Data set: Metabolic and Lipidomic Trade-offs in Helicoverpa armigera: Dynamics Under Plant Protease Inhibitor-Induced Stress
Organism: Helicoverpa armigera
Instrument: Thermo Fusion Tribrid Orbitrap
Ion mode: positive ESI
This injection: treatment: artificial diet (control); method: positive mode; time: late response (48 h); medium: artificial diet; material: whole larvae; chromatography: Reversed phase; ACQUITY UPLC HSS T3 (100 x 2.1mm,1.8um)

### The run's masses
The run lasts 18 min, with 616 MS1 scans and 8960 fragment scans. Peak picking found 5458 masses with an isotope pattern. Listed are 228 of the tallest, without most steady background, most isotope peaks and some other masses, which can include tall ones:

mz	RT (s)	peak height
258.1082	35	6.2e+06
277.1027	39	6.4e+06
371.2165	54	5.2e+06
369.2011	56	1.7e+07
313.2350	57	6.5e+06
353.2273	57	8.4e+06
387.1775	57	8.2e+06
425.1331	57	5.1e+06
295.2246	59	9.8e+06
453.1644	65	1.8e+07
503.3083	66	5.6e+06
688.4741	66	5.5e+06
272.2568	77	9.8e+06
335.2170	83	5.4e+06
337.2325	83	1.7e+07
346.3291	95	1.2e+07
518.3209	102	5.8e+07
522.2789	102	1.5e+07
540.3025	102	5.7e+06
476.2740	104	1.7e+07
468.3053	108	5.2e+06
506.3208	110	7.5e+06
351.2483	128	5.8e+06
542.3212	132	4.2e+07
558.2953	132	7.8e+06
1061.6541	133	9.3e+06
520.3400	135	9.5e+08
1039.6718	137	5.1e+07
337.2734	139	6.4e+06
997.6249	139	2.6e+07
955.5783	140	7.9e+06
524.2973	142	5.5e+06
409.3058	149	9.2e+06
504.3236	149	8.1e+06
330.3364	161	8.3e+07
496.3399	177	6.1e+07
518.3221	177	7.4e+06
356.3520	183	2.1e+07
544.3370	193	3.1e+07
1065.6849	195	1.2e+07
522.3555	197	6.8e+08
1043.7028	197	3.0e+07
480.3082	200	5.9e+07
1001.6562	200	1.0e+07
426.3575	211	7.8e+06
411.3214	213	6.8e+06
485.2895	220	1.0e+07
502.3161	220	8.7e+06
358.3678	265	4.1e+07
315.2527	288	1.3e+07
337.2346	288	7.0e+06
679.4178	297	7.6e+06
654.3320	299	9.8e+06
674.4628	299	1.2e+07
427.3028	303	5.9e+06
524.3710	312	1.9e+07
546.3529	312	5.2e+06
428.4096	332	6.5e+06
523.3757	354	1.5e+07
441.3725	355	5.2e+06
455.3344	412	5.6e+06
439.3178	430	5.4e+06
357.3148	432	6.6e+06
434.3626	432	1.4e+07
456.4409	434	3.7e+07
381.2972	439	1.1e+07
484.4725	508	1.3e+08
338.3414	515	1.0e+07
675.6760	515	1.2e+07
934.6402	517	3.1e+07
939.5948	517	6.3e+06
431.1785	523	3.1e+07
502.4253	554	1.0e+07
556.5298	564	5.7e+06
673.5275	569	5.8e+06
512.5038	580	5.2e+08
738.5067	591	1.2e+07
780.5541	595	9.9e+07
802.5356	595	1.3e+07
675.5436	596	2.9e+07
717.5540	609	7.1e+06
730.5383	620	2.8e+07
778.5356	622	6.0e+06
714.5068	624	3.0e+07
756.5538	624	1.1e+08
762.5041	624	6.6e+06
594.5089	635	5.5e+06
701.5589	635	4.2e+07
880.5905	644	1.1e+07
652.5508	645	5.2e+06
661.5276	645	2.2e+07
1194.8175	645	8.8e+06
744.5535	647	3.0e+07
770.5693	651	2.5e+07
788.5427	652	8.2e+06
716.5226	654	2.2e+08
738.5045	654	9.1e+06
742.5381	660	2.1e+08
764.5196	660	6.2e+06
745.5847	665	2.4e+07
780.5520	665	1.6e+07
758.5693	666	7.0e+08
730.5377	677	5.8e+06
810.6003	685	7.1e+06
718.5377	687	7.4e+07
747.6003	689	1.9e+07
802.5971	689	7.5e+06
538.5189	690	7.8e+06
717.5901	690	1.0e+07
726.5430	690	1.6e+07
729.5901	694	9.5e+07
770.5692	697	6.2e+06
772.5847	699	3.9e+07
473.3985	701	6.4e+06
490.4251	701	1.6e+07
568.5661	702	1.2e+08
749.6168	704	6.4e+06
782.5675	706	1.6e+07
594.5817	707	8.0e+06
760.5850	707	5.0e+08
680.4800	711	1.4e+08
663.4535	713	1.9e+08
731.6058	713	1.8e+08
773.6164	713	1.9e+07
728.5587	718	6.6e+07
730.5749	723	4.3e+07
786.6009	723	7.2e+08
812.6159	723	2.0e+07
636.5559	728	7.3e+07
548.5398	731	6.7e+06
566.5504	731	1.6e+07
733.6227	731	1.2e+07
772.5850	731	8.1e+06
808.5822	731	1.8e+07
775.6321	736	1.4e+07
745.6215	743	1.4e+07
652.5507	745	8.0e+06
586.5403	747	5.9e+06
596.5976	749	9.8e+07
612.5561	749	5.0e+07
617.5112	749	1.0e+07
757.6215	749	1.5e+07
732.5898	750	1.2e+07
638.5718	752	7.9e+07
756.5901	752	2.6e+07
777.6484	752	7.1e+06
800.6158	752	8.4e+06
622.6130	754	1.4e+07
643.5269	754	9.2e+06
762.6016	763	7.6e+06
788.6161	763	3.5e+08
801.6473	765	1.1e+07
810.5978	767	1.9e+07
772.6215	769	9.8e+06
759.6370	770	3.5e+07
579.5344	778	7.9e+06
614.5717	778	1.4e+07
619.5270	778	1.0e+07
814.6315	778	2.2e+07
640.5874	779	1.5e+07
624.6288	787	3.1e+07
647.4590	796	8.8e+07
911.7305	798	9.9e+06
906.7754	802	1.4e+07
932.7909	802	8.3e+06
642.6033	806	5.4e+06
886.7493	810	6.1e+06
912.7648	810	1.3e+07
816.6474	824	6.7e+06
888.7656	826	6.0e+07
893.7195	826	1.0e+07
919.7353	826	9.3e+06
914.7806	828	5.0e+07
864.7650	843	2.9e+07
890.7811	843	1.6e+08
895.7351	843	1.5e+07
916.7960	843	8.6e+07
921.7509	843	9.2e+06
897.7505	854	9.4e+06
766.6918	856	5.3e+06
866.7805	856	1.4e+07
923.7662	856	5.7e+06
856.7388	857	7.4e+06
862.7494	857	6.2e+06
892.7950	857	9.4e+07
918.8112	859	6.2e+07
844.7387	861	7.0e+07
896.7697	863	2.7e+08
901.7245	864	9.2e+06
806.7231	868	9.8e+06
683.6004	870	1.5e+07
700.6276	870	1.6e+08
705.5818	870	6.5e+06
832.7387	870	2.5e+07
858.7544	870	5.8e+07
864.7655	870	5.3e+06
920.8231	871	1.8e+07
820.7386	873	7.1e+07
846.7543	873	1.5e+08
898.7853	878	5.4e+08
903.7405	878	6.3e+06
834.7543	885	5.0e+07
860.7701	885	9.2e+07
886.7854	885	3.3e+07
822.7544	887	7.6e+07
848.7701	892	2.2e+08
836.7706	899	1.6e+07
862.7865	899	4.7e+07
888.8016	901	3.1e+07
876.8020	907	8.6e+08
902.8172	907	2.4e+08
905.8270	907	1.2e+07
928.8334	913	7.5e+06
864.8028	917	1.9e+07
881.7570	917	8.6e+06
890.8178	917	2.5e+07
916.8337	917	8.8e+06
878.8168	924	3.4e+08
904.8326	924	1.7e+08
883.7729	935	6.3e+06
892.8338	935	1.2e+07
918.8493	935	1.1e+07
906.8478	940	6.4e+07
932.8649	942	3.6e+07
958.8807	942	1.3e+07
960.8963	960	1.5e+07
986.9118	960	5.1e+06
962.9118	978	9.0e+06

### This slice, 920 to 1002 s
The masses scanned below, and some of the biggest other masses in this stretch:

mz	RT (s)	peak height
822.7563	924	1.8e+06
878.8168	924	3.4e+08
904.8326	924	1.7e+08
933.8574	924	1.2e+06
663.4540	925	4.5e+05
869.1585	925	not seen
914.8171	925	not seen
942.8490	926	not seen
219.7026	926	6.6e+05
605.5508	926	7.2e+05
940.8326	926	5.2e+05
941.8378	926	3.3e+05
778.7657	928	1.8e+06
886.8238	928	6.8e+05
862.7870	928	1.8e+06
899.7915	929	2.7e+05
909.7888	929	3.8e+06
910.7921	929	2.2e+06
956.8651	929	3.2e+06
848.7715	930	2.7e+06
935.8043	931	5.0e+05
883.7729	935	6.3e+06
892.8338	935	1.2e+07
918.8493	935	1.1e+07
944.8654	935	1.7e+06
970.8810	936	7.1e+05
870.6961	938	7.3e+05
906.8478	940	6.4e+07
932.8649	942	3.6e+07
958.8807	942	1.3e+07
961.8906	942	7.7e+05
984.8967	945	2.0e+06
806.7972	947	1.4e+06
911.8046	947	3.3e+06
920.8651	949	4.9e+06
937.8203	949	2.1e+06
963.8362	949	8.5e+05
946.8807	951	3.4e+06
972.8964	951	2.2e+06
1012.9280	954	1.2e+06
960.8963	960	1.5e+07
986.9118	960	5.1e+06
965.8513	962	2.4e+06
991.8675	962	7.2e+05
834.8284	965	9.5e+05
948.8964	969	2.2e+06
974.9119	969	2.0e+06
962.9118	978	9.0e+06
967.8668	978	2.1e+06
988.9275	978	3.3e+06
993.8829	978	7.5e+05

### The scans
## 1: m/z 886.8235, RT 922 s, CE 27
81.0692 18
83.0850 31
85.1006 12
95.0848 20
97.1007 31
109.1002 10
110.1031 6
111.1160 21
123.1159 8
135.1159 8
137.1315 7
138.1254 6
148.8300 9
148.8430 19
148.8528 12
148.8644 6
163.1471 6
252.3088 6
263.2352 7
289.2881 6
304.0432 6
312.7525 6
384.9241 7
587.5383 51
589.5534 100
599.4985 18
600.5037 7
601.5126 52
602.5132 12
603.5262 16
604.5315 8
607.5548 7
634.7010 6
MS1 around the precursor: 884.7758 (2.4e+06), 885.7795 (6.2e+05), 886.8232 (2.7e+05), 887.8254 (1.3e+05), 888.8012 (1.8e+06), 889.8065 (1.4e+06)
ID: Likely formula C57H104O5 ([M+NH4]+, ion C57H108NO5+). Confidence 0.94. Likely class: Glycerolipids.
Assigned peaks: m/z 81.0692 C6H9+; m/z 83.0850 C6H11+; m/z 85.1006 C6H13+; m/z 95.0848 C7H11+; m/z 97.1007 C7H13+; m/z 109.1002 C8H13+; m/z 111.1160 C8H15+; m/z 123.1159 C9H15+; m/z 135.1159 C10H15+; m/z 137.1315 C10H17+; m/z 163.1471 C12H19+; m/z 263.2352 C18H31O+; m/z 289.2881 C21H37+; m/z 587.5383 C39H71O3+; m/z 589.5534 C39H73O3+

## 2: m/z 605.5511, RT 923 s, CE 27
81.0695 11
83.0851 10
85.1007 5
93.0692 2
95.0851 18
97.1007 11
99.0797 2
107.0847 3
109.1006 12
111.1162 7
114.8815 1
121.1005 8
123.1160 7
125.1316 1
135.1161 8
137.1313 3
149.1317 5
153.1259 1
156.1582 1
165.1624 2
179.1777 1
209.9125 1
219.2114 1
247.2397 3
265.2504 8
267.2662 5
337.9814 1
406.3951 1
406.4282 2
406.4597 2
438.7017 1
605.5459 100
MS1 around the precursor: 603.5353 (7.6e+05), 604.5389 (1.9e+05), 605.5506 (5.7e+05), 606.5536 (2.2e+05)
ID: Ion formula C39H73O4+; adduct and structure open. Confidence 1.00. Likely class: Glycerolipids.
Assigned peaks: m/z 81.0695 C6H9+; m/z 83.0851 C6H11+; m/z 85.1007 C6H13+; m/z 93.0692 C7H9+; m/z 95.0851 C7H11+; m/z 97.1007 C7H13+; m/z 99.0797 C6H11O+; m/z 107.0847 C8H11+; m/z 109.1006 C8H13+; m/z 111.1162 C8H15+; m/z 121.1005 C9H13+; m/z 123.1160 C9H15+; m/z 125.1316 C9H17+; m/z 135.1161 C10H15+; m/z 137.1313 C10H17+; m/z 149.1317 C11H17+; m/z 153.1259 C10H17O+; m/z 165.1624 C12H21+; m/z 179.1777 C13H23+; m/z 247.2397 C18H31+; m/z 265.2504 C18H33O+; m/z 267.2662 C18H35O+; m/z 605.5459 precursor

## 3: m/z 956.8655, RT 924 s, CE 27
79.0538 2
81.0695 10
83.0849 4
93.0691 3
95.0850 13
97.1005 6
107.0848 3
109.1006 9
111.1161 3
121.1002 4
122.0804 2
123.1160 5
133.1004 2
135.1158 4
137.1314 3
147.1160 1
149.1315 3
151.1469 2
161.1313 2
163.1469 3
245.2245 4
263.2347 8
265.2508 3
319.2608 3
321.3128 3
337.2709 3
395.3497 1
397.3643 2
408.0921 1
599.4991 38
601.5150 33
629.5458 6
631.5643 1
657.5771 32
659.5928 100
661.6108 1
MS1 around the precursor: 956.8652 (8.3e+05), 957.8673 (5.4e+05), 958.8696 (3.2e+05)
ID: Level 3: TG 58:4 | C61H110O6 | [M+NH4]+.
Assigned peaks: m/z 81.0695 C6H9+; m/z 83.0849 C6H11+; m/z 95.0850 C7H11+; m/z 97.1005 C7H13+; m/z 109.1006 C8H13+; m/z 121.1002 C9H13+; m/z 123.1160 C9H15+; m/z 263.2347 C18H31O+; m/z 599.4991 C39H67O4+; m/z 601.5150 C39H69O4+; m/z 629.5458 C41H73O4+; m/z 657.5771 C43H77O4+; m/z 659.5928 C43H79O4+

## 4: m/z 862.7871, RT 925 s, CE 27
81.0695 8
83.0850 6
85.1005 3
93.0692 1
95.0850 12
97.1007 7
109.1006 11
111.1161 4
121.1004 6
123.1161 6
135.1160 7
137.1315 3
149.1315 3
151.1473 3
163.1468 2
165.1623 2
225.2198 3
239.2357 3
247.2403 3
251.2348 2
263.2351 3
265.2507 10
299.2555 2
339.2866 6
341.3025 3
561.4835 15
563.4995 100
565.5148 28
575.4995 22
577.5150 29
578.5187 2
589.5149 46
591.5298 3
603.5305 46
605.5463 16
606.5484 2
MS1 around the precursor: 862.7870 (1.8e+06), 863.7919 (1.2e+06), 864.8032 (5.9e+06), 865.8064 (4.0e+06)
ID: Lipid: TG 51:2 (C54H100O6, [M+NH4]+).
Assigned peaks: m/z 81.0695 C6H9+; m/z 83.0850 C6H11+; m/z 95.0850 C7H11+; m/z 97.1007 C7H13+; m/z 109.1006 C8H13+; m/z 111.1161 C8H15+; m/z 121.1004 C9H13+; m/z 123.1161 C9H15+; m/z 135.1160 C10H15+; m/z 265.2507 C18H33O+; m/z 339.2866 C21H39O3+; m/z 561.4835 C36H65O4+; m/z 563.4995 C36H67O4+; m/z 565.5148 C36H69O4+; m/z 575.4995 C37H67O4+; m/z 577.5150 C37H69O4+; m/z 589.5149 C38H69O4+; m/z 603.5305 C39H71O4+; m/z 605.5463 C39H73O4+

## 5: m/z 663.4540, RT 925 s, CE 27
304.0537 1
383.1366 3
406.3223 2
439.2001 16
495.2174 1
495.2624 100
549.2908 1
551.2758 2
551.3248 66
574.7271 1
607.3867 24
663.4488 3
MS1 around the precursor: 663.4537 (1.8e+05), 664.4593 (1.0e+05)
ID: [M+H]+, C42H63O4P, CC(C)(C)c1ccc(OP(=O)(Oc2ccc(C(C)(C)C)cc2C(C)(C)C)Oc2ccc(C(C)(C)C)cc2C(C)(C)C)c(C(C)(C)C)c1, Tris(2,4-di-tert-butylphenyl)phosphate [level 2] Stereochemistry is not determined. Belongs to Organic phosphoric acids and derivatives.
Assigned peaks: m/z 439.2001 C26H32O4P+; m/z 495.2624 C30H40O4P+ loss of C12H24; m/z 551.3248 C34H48O4P+ loss of C8H16; m/z 607.3867 C38H56O4P+ loss of C4H8; m/z 663.4488 precursor

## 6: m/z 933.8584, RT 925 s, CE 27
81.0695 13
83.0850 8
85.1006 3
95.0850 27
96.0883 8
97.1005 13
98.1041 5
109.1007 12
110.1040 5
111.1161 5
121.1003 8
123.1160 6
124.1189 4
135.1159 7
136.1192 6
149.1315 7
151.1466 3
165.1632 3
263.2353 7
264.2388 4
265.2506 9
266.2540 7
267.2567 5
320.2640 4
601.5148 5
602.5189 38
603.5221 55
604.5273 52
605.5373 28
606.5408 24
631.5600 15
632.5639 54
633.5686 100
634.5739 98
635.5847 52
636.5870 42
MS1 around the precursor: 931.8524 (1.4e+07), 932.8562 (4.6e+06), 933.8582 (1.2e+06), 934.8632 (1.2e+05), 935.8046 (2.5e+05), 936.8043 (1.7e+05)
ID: Ion formula C58H113N2O6+; adduct and structure open. Another ion of the same compound would help confirm this. Confidence 0.98.
Assigned peaks: m/z 81.0695 C6H9+; m/z 83.0850 C6H11+; m/z 95.0850 C7H11+; m/z 97.1005 C7H13+; m/z 109.1007 C8H13+; m/z 111.1161 C8H15+; m/z 121.1003 C9H13+; m/z 123.1160 C9H15+; m/z 135.1159 C10H15+; m/z 149.1315 C11H17+; m/z 263.2353 C18H31O+; m/z 265.2506 C18H33O+; m/z 604.5273 C38H70NO4+; m/z 606.5408 C38H72NO4+; m/z 634.5739 C40H76NO4+; m/z 636.5870 C40H78NO4+

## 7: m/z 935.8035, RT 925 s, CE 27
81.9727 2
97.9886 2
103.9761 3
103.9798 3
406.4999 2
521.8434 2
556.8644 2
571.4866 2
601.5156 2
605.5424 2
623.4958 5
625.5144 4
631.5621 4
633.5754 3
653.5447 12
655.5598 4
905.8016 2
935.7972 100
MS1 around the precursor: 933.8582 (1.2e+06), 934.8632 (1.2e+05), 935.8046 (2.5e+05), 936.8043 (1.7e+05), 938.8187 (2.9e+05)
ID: Best ion formula, uncertain: C59H108NaO6+.
Assigned peaks: m/z 605.5424 C37H74NaO4+; m/z 623.4958 C39H68NaO4+; m/z 935.7972 precursor

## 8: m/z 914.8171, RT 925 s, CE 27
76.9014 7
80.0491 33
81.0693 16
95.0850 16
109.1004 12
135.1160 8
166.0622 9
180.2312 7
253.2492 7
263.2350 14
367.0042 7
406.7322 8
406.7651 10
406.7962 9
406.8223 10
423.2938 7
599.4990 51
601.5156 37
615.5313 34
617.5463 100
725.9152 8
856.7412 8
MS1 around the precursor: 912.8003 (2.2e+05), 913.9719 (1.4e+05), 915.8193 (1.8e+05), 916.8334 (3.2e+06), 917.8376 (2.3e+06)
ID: Ion formula C58H108NO6+; adduct and structure open. Confidence 1.00. Likely class: Glycerolipids.
Assigned peaks: m/z 81.0693 C6H9+; m/z 95.0850 C7H11+; m/z 109.1004 C8H13+; m/z 135.1160 C10H15+; m/z 263.2350 C18H31O+; m/z 599.4990 C39H67O4+; m/z 601.5156 C39H69O4+; m/z 615.5313 C40H71O4+; m/z 617.5463 C40H73O4+

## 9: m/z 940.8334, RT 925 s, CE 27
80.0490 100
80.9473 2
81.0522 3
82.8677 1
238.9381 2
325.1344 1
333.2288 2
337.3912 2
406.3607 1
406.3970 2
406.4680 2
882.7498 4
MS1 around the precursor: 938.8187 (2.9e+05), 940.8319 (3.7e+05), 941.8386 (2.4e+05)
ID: Best ion formula, uncertain: C60H110NO6+. Confidence 0.85.
Assigned peaks: m/z 882.7498 C56H100NO6+ loss of C4H10

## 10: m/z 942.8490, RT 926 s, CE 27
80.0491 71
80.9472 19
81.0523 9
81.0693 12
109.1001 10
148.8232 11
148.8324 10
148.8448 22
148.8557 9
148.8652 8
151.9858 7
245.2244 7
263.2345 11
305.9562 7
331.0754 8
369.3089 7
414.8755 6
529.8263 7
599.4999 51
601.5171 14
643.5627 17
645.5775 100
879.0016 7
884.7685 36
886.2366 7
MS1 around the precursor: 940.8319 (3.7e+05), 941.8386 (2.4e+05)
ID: Ion formula C60H112NO6+; adduct and structure open. Confidence 0.98.
Assigned peaks: m/z 81.0693 C6H9+; m/z 109.1001 C8H13+; m/z 245.2244 C18H29+; m/z 263.2345 C18H31O+; m/z 599.4999 C39H67O4+; m/z 601.5171 C39H69O4+; m/z 643.5627 C42H75O4+; m/z 645.5775 C42H77O4+; m/z 884.7685 C56H102NO6+ loss of C4H10

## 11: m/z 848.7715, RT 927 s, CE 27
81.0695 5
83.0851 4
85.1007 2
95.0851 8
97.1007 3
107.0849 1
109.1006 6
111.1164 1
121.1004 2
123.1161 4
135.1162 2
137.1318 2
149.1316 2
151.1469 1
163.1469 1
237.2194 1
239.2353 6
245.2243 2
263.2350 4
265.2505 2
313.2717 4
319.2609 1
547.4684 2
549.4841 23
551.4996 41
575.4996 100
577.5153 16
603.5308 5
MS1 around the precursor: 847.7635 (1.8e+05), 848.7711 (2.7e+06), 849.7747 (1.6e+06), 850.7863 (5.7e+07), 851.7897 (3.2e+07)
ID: [M+NH4]+ of TG 50:2, C53H98O6 (rule-based lipid annotation).
Assigned peaks: m/z 81.0695 C6H9+; m/z 95.0851 C7H11+; m/z 109.1006 C8H13+; m/z 123.1161 C9H15+; m/z 239.2353 C16H31O+; m/z 263.2350 C18H31O+; m/z 549.4841 C35H65O4+; m/z 551.4996 C35H67O4+; m/z 575.4996 C37H67O4+; m/z 577.5153 C37H69O4+; m/z 603.5308 C39H71O4+

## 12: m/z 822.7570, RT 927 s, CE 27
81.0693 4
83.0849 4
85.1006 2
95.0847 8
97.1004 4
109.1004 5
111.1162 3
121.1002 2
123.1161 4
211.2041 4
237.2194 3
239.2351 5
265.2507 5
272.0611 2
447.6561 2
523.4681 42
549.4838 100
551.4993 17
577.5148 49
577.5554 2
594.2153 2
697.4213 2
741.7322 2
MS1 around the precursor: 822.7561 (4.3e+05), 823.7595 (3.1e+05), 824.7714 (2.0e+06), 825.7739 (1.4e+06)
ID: [M+NH4]+ of TG 48:1, C51H96O6 (rule-based lipid annotation). Sum composition; the individual chains are not resolved.
Assigned peaks: m/z 81.0693 C6H9+; m/z 95.0847 C7H11+; m/z 109.1004 C8H13+; m/z 211.2041 C14H27O+; m/z 239.2351 C16H31O+; m/z 265.2507 C18H33O+; m/z 523.4681 C33H63O4+; m/z 549.4838 C35H65O4+; m/z 551.4993 C35H67O4+; m/z 577.5148 C37H69O4+

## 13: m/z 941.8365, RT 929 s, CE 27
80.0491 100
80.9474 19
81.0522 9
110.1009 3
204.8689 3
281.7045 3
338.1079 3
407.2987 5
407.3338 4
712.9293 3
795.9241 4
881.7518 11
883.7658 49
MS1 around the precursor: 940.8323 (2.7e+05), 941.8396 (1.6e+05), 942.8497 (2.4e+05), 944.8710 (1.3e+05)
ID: Best ion formula, uncertain: C60H110NO6+. The selected precursor is its M+1 isotope peak. Confidence 0.84.

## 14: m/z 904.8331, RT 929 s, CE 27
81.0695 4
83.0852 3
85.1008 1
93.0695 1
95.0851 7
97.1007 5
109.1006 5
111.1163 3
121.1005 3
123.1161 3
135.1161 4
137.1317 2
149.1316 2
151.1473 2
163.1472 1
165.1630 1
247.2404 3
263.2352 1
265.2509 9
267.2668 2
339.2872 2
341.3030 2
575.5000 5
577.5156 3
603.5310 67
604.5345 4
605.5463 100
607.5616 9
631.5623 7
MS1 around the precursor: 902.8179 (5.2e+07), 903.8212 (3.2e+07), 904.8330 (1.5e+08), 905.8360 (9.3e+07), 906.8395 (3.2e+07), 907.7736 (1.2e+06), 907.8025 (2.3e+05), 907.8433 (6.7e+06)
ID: Level 3: TG 54:2 | C57H106O6 | [M+NH4]+. Sum composition; the individual chains are not resolved.
Assigned peaks: m/z 81.0695 C6H9+; m/z 95.0851 C7H11+; m/z 97.1007 C7H13+; m/z 109.1006 C8H13+; m/z 265.2509 C18H33O+; m/z 575.5000 C37H67O4+; m/z 603.5310 C39H71O4+; m/z 605.5463 C39H73O4+; m/z 607.5616 C39H75O4+; m/z 631.5623 C41H75O4+

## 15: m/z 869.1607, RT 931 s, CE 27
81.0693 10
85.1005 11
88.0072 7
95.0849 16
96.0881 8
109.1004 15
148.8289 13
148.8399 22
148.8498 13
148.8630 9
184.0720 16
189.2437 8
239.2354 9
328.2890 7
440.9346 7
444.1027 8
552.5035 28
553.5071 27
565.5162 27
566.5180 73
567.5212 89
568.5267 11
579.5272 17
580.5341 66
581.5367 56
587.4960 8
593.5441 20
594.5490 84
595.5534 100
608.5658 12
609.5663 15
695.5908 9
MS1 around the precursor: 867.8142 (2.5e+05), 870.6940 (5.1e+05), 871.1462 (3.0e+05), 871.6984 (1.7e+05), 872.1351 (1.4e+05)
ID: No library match. No formula scored well. Low-mass fragments fit 109.1004 C8H13+, 95.0849 C7H11+, 85.1005 C6H13+, 81.0693 C6H9+.

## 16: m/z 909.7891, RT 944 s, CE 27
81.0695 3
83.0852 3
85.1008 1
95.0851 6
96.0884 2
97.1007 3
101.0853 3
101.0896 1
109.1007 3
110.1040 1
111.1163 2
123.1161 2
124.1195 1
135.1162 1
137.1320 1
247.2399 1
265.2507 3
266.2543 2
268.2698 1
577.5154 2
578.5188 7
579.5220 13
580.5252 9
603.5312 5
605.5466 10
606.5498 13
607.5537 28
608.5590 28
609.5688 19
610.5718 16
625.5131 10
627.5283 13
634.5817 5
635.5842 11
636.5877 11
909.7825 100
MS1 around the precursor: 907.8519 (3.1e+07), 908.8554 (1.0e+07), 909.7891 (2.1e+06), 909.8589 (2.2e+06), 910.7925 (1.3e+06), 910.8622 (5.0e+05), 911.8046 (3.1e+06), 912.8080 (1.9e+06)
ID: This mass peaks at the same time as that of scan 14, and the two masses fit one molecule, C57H106O6, as [M+NH4]+ there and [M+Na]+ here. So this ion is probably C57H106NaO6+.

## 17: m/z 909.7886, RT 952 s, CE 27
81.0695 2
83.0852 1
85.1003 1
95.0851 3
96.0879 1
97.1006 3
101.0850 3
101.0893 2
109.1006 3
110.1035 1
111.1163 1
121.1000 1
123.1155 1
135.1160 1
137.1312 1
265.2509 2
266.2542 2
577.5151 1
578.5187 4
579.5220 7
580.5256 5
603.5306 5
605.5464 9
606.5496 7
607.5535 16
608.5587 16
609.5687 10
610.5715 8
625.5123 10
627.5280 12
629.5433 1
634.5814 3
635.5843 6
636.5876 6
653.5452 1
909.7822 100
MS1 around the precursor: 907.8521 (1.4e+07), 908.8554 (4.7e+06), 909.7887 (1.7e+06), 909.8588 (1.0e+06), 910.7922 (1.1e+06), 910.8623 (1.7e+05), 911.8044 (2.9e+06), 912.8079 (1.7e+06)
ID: This mass peaks at the same time as that of scan 14, and the two masses fit one molecule, C57H106O6, as [M+NH4]+ there and [M+Na]+ here. That would make the ion C57H106NaO6+.

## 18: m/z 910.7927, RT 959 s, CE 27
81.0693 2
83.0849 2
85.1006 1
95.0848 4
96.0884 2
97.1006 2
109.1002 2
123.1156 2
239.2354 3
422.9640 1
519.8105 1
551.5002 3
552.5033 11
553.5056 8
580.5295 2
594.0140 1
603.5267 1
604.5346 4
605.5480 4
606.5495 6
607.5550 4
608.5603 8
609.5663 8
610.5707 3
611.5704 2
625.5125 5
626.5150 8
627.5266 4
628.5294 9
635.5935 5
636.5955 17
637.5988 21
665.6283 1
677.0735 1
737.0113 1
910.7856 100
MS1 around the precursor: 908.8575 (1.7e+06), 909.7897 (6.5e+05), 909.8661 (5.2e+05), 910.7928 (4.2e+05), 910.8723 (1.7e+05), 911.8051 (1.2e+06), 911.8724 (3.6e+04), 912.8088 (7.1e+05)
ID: Best ion formula, uncertain: C57H106NaO6+. The selected precursor is its M+1 isotope peak.

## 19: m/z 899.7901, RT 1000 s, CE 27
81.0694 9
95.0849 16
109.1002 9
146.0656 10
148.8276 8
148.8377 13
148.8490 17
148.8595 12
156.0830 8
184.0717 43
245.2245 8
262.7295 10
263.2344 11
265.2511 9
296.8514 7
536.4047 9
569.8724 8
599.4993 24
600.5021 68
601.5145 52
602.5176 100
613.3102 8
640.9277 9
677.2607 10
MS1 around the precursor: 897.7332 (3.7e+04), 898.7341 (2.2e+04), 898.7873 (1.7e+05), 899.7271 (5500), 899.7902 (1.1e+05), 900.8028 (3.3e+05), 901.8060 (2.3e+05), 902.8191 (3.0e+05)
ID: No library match. No formula scored well. Low-mass fragments fit 109.1002 C8H13+, 95.0849 C7H11+, 81.0694 C6H9+.

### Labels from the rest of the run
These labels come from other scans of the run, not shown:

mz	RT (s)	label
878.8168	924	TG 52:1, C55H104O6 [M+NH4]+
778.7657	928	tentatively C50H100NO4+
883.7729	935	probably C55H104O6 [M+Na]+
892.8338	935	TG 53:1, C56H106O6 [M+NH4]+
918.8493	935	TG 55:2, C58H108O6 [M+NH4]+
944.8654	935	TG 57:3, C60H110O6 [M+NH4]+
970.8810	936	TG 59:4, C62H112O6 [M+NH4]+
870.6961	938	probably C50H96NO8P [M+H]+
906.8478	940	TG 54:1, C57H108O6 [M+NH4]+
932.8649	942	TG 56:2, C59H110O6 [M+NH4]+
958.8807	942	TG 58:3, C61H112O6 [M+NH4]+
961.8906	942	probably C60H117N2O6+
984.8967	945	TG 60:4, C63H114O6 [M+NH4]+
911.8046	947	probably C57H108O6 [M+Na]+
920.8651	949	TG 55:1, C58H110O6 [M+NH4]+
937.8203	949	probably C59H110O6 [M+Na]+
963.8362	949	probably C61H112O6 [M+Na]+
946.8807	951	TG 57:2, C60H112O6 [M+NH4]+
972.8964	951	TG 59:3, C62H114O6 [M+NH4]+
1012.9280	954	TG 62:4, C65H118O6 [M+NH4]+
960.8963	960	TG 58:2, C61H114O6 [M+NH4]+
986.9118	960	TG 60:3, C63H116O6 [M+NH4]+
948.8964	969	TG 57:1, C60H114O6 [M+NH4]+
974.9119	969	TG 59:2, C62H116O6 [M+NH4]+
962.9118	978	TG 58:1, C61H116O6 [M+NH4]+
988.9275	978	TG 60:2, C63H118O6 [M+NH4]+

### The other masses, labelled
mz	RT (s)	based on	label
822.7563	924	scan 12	TG 48:1, C51H96O6 [M+NH4]+
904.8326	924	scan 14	TG 54:2, C57H106O6 [M+NH4]+
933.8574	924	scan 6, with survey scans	probably an isotope peak of 930.8492, and not the ion that its scan alone suggests
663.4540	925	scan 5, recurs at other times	putatively Tris(2,4-di-tert-butylphenyl)phosphate, C42H63O4P [M+H]+, usually a lab contaminant (perhaps background, or a peak's tail)
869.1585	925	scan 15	unassigned
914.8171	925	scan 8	C58H108NO6+ (not in the survey scan, so doubtful)
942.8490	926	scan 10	C60H112NO6+ (not in the survey scan, so doubtful)
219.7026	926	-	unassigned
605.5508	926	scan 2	C39H73O4+
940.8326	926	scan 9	tentatively C60H110NO6+
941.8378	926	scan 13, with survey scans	probably an isotope peak of 940.8326
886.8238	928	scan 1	probably C57H104O5 [M+NH4]+
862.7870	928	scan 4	TG 51:2, C54H100O6 [M+NH4]+
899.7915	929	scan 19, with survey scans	probably an isotope peak of 897.7895
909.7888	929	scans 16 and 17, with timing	probably [M+Na]+ of the molecule that gives 904.8326 (TG 54:2)
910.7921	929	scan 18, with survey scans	probably an isotope peak of 909.7888
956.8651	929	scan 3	TG 58:4, C61H110O6 [M+NH4]+
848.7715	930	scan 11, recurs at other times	TG 50:2, C53H98O6 [M+NH4]+ (perhaps background, or a peak's tail)
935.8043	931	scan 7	tentatively C59H108NaO6+
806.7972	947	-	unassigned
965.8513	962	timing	probably [M+Na]+ of the molecule that gives 960.8963 (TG 58:2)
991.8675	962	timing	probably [M+Na]+ of the molecule that gives 986.9118 (TG 60:3)
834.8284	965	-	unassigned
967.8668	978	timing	probably [M+Na]+ of the molecule that gives 962.9118 (TG 58:1)
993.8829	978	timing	probably [M+Na]+ of the molecule that gives 988.9275 (TG 60:2)

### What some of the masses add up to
- At 924 s, 2 masses probably come from one molecule, TG 54:2 (C57H106O6): 904.8326 [M+NH4]+ and 909.7888 [M+Na]+.
- At 960 s, 2 masses probably come from one molecule, TG 58:2 (C61H114O6): 960.8963 [M+NH4]+ and 965.8513 [M+Na]+.
- At 960 s, 2 masses probably come from one molecule, TG 60:3 (C63H116O6): 986.9118 [M+NH4]+ and 991.8675 [M+Na]+.
- At 978 s, 2 masses probably come from one molecule, TG 58:1 (C61H116O6): 962.9118 [M+NH4]+ and 967.8668 [M+Na]+.
- At 978 s, 2 masses probably come from one molecule, TG 60:2 (C63H118O6): 988.9275 [M+NH4]+ and 993.8829 [M+Na]+.